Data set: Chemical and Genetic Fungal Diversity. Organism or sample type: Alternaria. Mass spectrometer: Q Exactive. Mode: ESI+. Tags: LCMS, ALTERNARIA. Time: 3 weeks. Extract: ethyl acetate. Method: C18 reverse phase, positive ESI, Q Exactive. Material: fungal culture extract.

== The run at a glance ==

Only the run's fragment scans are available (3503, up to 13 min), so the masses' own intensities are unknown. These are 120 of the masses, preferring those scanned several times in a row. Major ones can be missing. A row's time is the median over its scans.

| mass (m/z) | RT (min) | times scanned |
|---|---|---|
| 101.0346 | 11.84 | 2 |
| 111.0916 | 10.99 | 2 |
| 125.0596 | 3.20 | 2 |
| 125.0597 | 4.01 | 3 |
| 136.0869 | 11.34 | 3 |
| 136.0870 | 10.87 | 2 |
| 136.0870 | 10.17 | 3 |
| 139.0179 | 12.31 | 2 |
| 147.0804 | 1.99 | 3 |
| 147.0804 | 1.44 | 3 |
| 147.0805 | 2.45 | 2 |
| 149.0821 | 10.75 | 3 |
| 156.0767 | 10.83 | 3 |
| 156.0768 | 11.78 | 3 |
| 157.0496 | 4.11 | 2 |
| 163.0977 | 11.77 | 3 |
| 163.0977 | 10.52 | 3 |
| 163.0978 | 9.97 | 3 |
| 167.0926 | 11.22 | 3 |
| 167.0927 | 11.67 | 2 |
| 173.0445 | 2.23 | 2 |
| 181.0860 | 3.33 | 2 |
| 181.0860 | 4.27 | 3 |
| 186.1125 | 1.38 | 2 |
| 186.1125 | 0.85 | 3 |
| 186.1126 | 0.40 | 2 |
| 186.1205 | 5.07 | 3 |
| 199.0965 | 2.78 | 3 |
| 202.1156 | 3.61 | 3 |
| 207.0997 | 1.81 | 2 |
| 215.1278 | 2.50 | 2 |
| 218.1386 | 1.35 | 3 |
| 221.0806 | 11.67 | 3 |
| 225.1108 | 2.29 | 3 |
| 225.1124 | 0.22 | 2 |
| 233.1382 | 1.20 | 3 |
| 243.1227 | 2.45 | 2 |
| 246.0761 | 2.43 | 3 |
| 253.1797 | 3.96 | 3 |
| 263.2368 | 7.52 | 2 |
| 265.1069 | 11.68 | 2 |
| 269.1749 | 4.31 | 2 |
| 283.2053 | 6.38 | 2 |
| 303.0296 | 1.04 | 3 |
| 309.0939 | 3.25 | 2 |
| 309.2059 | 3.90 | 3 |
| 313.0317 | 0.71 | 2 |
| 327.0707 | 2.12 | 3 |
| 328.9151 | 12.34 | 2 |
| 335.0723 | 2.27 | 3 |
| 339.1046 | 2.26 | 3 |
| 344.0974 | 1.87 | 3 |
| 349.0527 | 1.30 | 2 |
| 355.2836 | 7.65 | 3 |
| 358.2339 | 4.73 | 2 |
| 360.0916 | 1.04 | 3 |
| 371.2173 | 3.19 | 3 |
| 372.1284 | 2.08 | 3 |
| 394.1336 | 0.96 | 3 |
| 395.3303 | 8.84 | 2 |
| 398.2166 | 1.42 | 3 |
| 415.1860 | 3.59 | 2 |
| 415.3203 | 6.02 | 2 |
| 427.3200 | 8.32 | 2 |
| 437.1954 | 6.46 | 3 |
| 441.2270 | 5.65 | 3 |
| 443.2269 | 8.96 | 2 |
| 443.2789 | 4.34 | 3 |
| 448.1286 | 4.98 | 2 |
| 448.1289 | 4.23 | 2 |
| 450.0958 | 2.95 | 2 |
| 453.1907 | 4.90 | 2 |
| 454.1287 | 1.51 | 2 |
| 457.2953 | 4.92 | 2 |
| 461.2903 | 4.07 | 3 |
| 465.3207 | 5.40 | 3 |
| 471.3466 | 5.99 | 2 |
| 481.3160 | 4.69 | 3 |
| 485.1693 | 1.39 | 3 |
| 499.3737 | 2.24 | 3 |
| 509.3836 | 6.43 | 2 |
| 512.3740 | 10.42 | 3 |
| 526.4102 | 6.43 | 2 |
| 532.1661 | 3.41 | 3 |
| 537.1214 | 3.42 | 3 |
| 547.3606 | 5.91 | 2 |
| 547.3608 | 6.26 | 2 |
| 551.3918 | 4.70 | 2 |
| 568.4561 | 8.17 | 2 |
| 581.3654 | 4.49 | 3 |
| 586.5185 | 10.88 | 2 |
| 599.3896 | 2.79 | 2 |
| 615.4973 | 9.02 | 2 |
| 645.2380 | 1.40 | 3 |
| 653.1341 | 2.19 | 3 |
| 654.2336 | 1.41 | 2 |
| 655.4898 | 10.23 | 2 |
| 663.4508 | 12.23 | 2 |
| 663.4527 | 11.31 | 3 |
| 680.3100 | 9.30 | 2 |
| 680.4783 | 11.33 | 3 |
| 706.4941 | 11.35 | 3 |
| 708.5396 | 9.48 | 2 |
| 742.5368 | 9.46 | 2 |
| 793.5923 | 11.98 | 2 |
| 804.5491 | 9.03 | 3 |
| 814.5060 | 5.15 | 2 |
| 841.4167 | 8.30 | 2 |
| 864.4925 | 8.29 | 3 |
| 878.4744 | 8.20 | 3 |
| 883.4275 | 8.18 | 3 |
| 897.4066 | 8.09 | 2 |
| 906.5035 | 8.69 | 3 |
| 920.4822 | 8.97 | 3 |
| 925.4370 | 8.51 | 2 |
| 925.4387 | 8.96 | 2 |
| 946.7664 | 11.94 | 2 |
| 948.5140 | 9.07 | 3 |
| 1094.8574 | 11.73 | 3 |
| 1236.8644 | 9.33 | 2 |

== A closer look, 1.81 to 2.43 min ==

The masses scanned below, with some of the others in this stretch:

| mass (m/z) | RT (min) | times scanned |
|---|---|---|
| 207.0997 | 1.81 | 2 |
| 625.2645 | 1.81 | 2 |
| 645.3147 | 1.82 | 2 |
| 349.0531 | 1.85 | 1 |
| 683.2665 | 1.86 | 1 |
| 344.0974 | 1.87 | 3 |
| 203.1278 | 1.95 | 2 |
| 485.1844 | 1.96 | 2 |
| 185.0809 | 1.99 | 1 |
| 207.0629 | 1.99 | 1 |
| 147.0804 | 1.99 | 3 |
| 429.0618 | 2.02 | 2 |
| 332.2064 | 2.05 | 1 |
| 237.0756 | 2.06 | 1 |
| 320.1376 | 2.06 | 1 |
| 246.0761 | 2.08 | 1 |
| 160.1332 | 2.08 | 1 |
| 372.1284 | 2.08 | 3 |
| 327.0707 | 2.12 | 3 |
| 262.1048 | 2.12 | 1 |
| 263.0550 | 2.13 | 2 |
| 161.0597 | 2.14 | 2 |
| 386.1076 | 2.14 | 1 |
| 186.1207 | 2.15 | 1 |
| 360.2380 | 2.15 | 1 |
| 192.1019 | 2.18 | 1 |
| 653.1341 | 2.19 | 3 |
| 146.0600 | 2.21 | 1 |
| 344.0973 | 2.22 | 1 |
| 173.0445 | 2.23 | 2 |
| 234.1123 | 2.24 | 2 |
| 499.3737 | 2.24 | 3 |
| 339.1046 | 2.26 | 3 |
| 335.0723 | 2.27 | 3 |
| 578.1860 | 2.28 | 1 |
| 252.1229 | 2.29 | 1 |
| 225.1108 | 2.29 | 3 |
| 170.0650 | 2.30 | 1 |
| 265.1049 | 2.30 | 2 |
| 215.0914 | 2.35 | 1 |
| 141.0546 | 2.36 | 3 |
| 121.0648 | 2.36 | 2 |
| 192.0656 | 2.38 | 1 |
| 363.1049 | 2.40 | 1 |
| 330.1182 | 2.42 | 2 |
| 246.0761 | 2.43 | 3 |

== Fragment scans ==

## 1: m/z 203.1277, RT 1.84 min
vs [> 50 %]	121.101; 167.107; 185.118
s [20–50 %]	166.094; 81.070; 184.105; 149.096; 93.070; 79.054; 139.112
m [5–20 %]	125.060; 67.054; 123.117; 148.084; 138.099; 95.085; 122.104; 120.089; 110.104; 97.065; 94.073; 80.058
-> Likely formula C10H18O4 ([M+H]+, ion C10H19O4+). Confidence 0.90.
Peak formulas, by exact mass: 185.118 C10H17O3+; 167.107 C10H15O2+; 149.096 C10H13O+; 139.112 C9H15O+; 125.060 C7H9O2+; 123.117 C9H15+; 97.065 C6H9O+; 95.085 C7H11+; 93.070 C7H9+; 81.070 C6H9+; 79.054 C6H7+; 67.054 C5H7+

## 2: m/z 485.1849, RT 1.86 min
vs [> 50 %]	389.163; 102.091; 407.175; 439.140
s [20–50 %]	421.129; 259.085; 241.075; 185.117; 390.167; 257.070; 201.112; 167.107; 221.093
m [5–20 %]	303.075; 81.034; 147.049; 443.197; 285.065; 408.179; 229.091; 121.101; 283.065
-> Low-mass fragments fit 167.107 C10H15O2+, 102.091 C5H12NO+, 81.034 C5H5O+.

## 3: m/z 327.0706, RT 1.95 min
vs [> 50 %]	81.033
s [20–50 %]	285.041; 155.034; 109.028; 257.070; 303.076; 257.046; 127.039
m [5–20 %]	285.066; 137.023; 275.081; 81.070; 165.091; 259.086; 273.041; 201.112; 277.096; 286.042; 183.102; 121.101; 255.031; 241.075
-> Ion formula probably C14H15O9+. This ion alone may not settle the call. Confidence 0.82.
Peak formulas, by exact mass: 165.091 C10H13O2+; 155.034 C7H7O4+; 137.023 C7H5O3+; 127.039 C6H7O3+; 109.028 C6H5O2+; 81.070 C6H9+; 81.033 C5H5O+

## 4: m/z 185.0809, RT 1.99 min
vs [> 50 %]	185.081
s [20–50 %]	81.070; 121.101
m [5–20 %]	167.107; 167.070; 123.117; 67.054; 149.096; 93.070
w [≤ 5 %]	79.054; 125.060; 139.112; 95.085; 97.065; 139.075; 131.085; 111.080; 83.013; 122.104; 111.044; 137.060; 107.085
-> The ion is C9H13O4+. Confidence 0.99.
Peak formulas, by exact mass: 185.081 precursor; 167.070 C9H11O3+; 139.075 C8H11O2+; 125.060 C7H9O2+; 111.080 C7H11O+; 111.044 C6H7O2+; 97.065 C6H9O+; 95.085 C7H11+; 93.070 C7H9+; 83.013 C4H3O2+; 81.070 C6H9+; 79.054 C6H7+; 67.054 C5H7+

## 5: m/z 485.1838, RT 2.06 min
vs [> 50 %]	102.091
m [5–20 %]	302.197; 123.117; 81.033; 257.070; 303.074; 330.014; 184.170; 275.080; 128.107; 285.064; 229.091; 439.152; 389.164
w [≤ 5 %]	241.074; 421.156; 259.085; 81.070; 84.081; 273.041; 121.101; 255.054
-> Low-mass fragments fit 128.107 C7H14NO+, 123.117 C9H15+, 102.091 C5H12NO+, 81.033 C5H5O+.

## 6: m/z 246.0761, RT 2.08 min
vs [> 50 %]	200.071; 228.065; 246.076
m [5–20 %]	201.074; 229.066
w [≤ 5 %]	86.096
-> Likely formula C13H11NO4 ([M+H]+, ion C13H12NO4+). Confidence 0.75.
Peak formulas, by exact mass: 246.076 precursor; 228.065 C13H10NO3+; 200.071 C12H10NO2+

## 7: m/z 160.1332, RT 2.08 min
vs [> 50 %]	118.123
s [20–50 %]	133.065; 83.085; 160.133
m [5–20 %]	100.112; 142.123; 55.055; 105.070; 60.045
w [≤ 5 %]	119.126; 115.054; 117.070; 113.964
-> The ion is C8H18NO2+. Confidence 1.00.
Peak formulas, by exact mass: 160.133 precursor; 142.123 C8H16NO+; 118.123 C6H16NO+; 100.112 C6H14N+; 83.085 C6H11+; 60.045 C2H6NO+; 55.055 C4H7+

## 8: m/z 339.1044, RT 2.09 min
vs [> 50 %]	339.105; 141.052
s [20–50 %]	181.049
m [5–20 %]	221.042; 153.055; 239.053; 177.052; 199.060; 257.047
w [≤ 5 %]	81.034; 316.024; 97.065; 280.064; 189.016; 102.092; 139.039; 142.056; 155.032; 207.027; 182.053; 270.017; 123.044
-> The ion is C14H20NaO8+. Confidence 0.98.
Peak formulas, by exact mass: 339.105 precursor; 239.053 C9H12NaO6+; 221.042 C9H10NaO5+; 199.060 C9H11O5+; 189.016 C8H6NaO4+; 181.049 C9H9O4+; 177.052 C8H10NaO3+; 153.055 C8H9O3+; 141.052 C5H10NaO3+; 97.065 C6H9O+; 81.034 C5H5O+

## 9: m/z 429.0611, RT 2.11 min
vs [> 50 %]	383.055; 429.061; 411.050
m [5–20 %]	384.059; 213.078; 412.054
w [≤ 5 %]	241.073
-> Neutral losses: H2O to 411.050, CH2O2 to 383.055.

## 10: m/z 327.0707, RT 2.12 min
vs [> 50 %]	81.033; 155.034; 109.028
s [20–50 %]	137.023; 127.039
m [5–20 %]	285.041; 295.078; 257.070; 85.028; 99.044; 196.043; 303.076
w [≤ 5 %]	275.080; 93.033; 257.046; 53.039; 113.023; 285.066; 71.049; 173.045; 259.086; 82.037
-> Ion formula probably C14H15O9+. Confidence 0.56.
Peak formulas, by exact mass: 155.034 C7H7O4+; 137.023 C7H5O3+; 127.039 C6H7O3+; 109.028 C6H5O2+; 99.044 C5H7O2+; 93.033 C6H5O+; 85.028 C4H5O2+; 81.033 C5H5O+

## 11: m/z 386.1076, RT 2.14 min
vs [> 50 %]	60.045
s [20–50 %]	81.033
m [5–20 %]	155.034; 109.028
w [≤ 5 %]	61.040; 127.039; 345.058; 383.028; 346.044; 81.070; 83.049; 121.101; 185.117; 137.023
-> Formula candidates: C16H20NO10+ 0.87. If C16H20NO10+: assigned ions: 155.034 C7H7O4+, 109.028 C6H5O2+, 81.033 C5H5O+.

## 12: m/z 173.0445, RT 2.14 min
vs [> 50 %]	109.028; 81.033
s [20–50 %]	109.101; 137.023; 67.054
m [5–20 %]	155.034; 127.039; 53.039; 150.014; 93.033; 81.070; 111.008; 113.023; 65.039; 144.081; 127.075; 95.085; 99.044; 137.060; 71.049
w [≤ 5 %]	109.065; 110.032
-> Likely formula C7H8O5 ([M+H]+, ion C7H9O5+). Confidence 0.73.
Possible structures for C7H8O5 [M+H]+ (probability): 0.42 3-dehydroshikimate, O=C(O)C1=CC(=O)C(O)C(O)C1; 0.05 O=C(O)C1=CC(O)C(O)C2OC12 (in silico); 0.53 none of these
Peak formulas, by exact mass: 155.034 C7H7O4+; 137.023 C7H5O3+; 127.039 C6H7O3+; 113.023 C5H5O3+; 111.008 C5H3O3+; 109.028 C6H5O2+; 99.044 C5H7O2+; 93.033 C6H5O+; 81.033 C5H5O+; 71.049 C4H7O+; 67.054 C5H7+; 65.039 C5H5+; 53.039 C4H5+

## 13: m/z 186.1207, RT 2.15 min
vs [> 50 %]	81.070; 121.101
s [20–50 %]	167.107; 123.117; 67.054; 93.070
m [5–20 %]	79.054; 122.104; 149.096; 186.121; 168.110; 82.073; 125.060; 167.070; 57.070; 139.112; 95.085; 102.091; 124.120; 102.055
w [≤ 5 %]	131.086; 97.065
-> Likely formula C10H16O3 ([M+H]+, ion C10H17O3+). What was isolated is the M+1 isotope of that ion. Confidence 0.88.

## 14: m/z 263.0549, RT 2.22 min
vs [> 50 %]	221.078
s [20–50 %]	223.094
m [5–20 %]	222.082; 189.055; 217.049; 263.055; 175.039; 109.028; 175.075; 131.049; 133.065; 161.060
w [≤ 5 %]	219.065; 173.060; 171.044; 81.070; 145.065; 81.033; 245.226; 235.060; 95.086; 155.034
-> Ion formula probably C13H11O6+. This ion alone may not settle the call. Some main peaks are unassigned, so the spectrum may be mixed.

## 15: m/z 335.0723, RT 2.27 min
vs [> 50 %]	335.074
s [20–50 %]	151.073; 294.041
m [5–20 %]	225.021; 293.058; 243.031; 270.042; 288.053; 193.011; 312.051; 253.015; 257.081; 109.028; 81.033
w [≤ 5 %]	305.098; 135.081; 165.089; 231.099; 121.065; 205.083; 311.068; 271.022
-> Low-mass fragments fit 135.081 C9H11O+, 121.065 C8H9O+, 109.028 C6H5O2+, 81.033 C5H5O+.

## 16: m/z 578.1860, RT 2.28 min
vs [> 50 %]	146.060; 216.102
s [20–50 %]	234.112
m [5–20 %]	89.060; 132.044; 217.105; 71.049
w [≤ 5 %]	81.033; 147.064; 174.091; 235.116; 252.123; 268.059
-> Low-mass fragments fit 89.060 C4H9O2+, 71.049 C4H7O+. Possible markers: 89.060 (polyethylene glycol unit).

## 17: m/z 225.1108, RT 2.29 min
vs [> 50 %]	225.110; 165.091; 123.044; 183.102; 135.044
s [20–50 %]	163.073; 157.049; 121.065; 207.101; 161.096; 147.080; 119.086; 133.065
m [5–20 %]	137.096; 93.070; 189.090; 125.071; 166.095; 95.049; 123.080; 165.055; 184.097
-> Neutral losses: H2O to 207.101, C2H2O to 183.102, C2H4O2 to 165.091, C5H8 to 157.049. Low-mass fragments fit 157.049 C7H9O4+, 137.096 C9H13O+, 123.080 C8H11O+, 123.044 C7H7O2+, 121.065 C8H9O+, 119.086 C9H11+, 95.049 C6H7O+, 93.070 C7H9+.

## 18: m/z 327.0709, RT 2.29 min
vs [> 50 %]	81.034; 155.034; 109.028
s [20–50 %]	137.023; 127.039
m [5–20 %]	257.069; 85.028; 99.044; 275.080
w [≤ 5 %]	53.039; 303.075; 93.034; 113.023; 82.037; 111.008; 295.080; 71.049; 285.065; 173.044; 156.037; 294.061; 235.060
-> Ion formula probably C14H15O9+. Confidence 0.56.
Peak formulas, by exact mass: 155.034 C7H7O4+; 137.023 C7H5O3+; 127.039 C6H7O3+; 109.028 C6H5O2+; 99.044 C5H7O2+; 85.028 C4H5O2+; 81.034 C5H5O+; 53.039 C4H5+

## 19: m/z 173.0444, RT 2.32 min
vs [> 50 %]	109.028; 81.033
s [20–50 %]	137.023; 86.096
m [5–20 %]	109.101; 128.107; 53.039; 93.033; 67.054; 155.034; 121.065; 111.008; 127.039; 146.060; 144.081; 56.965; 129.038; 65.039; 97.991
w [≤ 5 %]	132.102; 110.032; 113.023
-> Neutral losses: 2 H2O to 137.023, CH2O2 + H2O to 109.028. Low-mass fragments fit 155.034 C7H7O4+, 127.039 C6H7O3+, 111.008 C5H3O3+, 109.028 C6H5O2+, 93.033 C6H5O+, 81.033 C5H5O+, 67.054 C5H7+, 65.039 C5H5+, 53.039 C4H5+.

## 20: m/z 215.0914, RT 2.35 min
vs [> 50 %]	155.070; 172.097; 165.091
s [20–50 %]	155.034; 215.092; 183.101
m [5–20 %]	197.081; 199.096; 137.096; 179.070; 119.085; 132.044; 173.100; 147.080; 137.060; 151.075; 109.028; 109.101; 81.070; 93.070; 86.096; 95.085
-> Likely formula C10H14O5 ([M+H]+, ion C10H15O5+). Confidence 0.89.
Peak formulas, by exact mass: 215.092 precursor; 197.081 C10H13O4+; 179.070 C10H11O3+; 155.070 C8H11O3+; 155.034 C7H7O4+; 151.075 C9H11O2+; 137.096 C9H13O+; 137.060 C8H9O2+; 119.085 C9H11+; 109.101 C8H13+; 109.028 C6H5O2+; 95.085 C7H11+; 93.070 C7H9+; 81.070 C6H9+

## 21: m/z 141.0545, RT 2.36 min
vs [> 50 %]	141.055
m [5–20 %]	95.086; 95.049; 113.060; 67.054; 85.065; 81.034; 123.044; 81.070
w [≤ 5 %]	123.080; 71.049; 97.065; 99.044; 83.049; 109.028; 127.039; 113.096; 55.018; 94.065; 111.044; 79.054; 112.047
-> Likely formula C7H8O3 ([M+H]+, ion C7H9O3+). Confidence 0.73.
Peak formulas, by exact mass: 141.055 precursor; 127.039 C6H7O3+; 123.044 C7H7O2+; 113.060 C6H9O2+; 111.044 C6H7O2+; 109.028 C6H5O2+; 99.044 C5H7O2+; 97.065 C6H9O+; 95.049 C6H7O+; 85.065 C5H9O+; 83.049 C5H7O+; 81.034 C5H5O+; 79.054 C6H7+; 71.049 C4H7O+; 67.054 C5H7+; 55.018 C3H3O+

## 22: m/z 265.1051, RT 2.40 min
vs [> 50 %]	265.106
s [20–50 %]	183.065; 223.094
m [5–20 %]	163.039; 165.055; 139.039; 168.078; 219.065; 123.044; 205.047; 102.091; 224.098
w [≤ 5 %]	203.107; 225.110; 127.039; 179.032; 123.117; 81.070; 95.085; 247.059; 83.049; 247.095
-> Ion formula probably C12H18NaO5+. This ion alone may not settle the call. Confidence 0.58.
Peak formulas, by exact mass: 265.106 precursor; 223.094 C10H16NaO4+; 205.047 C9H10NaO4+; 183.065 C9H11O4+; 179.032 C7H8NaO4+; 168.078 C9H12O3+•; 165.055 C9H9O3+; 163.039 C9H7O3+; 139.039 C7H7O3+; 127.039 C6H7O3+; 123.117 C9H15+; 123.044 C7H7O2+; 95.085 C7H11+; 83.049 C5H7O+; 81.070 C6H9+

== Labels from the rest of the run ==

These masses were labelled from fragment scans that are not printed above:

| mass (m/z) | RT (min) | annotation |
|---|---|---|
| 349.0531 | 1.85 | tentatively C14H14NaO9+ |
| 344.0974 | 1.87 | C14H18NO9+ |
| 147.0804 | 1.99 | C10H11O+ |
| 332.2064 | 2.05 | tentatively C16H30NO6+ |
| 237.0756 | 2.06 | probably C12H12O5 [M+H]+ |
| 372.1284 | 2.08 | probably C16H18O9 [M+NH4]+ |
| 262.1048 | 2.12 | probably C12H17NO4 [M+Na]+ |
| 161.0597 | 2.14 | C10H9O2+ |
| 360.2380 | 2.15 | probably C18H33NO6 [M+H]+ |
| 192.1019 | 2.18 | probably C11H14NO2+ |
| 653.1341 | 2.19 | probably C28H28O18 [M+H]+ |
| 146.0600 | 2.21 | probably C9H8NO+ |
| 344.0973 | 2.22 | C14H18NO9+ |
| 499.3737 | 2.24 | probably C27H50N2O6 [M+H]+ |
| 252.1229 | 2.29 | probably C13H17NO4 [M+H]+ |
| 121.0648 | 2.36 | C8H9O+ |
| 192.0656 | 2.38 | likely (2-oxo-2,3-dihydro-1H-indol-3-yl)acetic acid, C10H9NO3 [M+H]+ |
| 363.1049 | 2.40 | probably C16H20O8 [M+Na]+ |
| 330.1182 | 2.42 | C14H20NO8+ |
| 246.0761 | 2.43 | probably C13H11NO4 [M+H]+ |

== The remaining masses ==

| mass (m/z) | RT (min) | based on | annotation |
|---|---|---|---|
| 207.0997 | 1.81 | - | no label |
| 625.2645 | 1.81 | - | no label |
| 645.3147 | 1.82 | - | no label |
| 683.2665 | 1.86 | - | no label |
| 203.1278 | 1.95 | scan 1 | probably C10H18O4 [M+H]+ |
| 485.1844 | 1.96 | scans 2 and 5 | no label |
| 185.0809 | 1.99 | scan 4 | C9H13O4+ |
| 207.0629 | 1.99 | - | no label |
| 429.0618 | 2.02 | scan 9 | no label |
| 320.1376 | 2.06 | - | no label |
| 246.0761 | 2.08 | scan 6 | probably C13H11NO4 [M+H]+ |
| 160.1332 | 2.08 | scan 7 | C8H18NO2+ |
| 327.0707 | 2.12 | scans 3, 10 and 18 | tentatively C14H15O9+ |
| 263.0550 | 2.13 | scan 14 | tentatively C13H11O6+ (the spectrum may be mixed) |
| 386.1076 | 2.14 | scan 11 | no label |
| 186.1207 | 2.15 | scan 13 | perhaps an isotope peak of C10H17O3+ |
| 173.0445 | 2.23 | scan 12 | probably C7H8O5 [M+H]+ |
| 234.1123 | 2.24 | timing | probably [M+H-H2O]+ of the molecule that gives 252.1229 (C13H17NO4) |
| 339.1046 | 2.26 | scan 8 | C14H20NaO8+ |
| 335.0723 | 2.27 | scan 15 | no label |
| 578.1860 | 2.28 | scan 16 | no label |
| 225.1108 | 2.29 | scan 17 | no label |
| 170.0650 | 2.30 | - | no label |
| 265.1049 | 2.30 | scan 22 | tentatively C12H18NaO5+ |
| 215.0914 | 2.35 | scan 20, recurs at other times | probably C10H14O5 [M+H]+ (perhaps background, or a peak's tail) |
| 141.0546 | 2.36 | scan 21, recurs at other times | probably C7H8O3 [M+H]+ (perhaps background, or a peak's tail) |

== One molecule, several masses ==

- At 2.29 min, 2 masses probably come from one molecule, C13H17NO4: 252.1229 [M+H]+ and 234.1123 [M+H-H2O]+.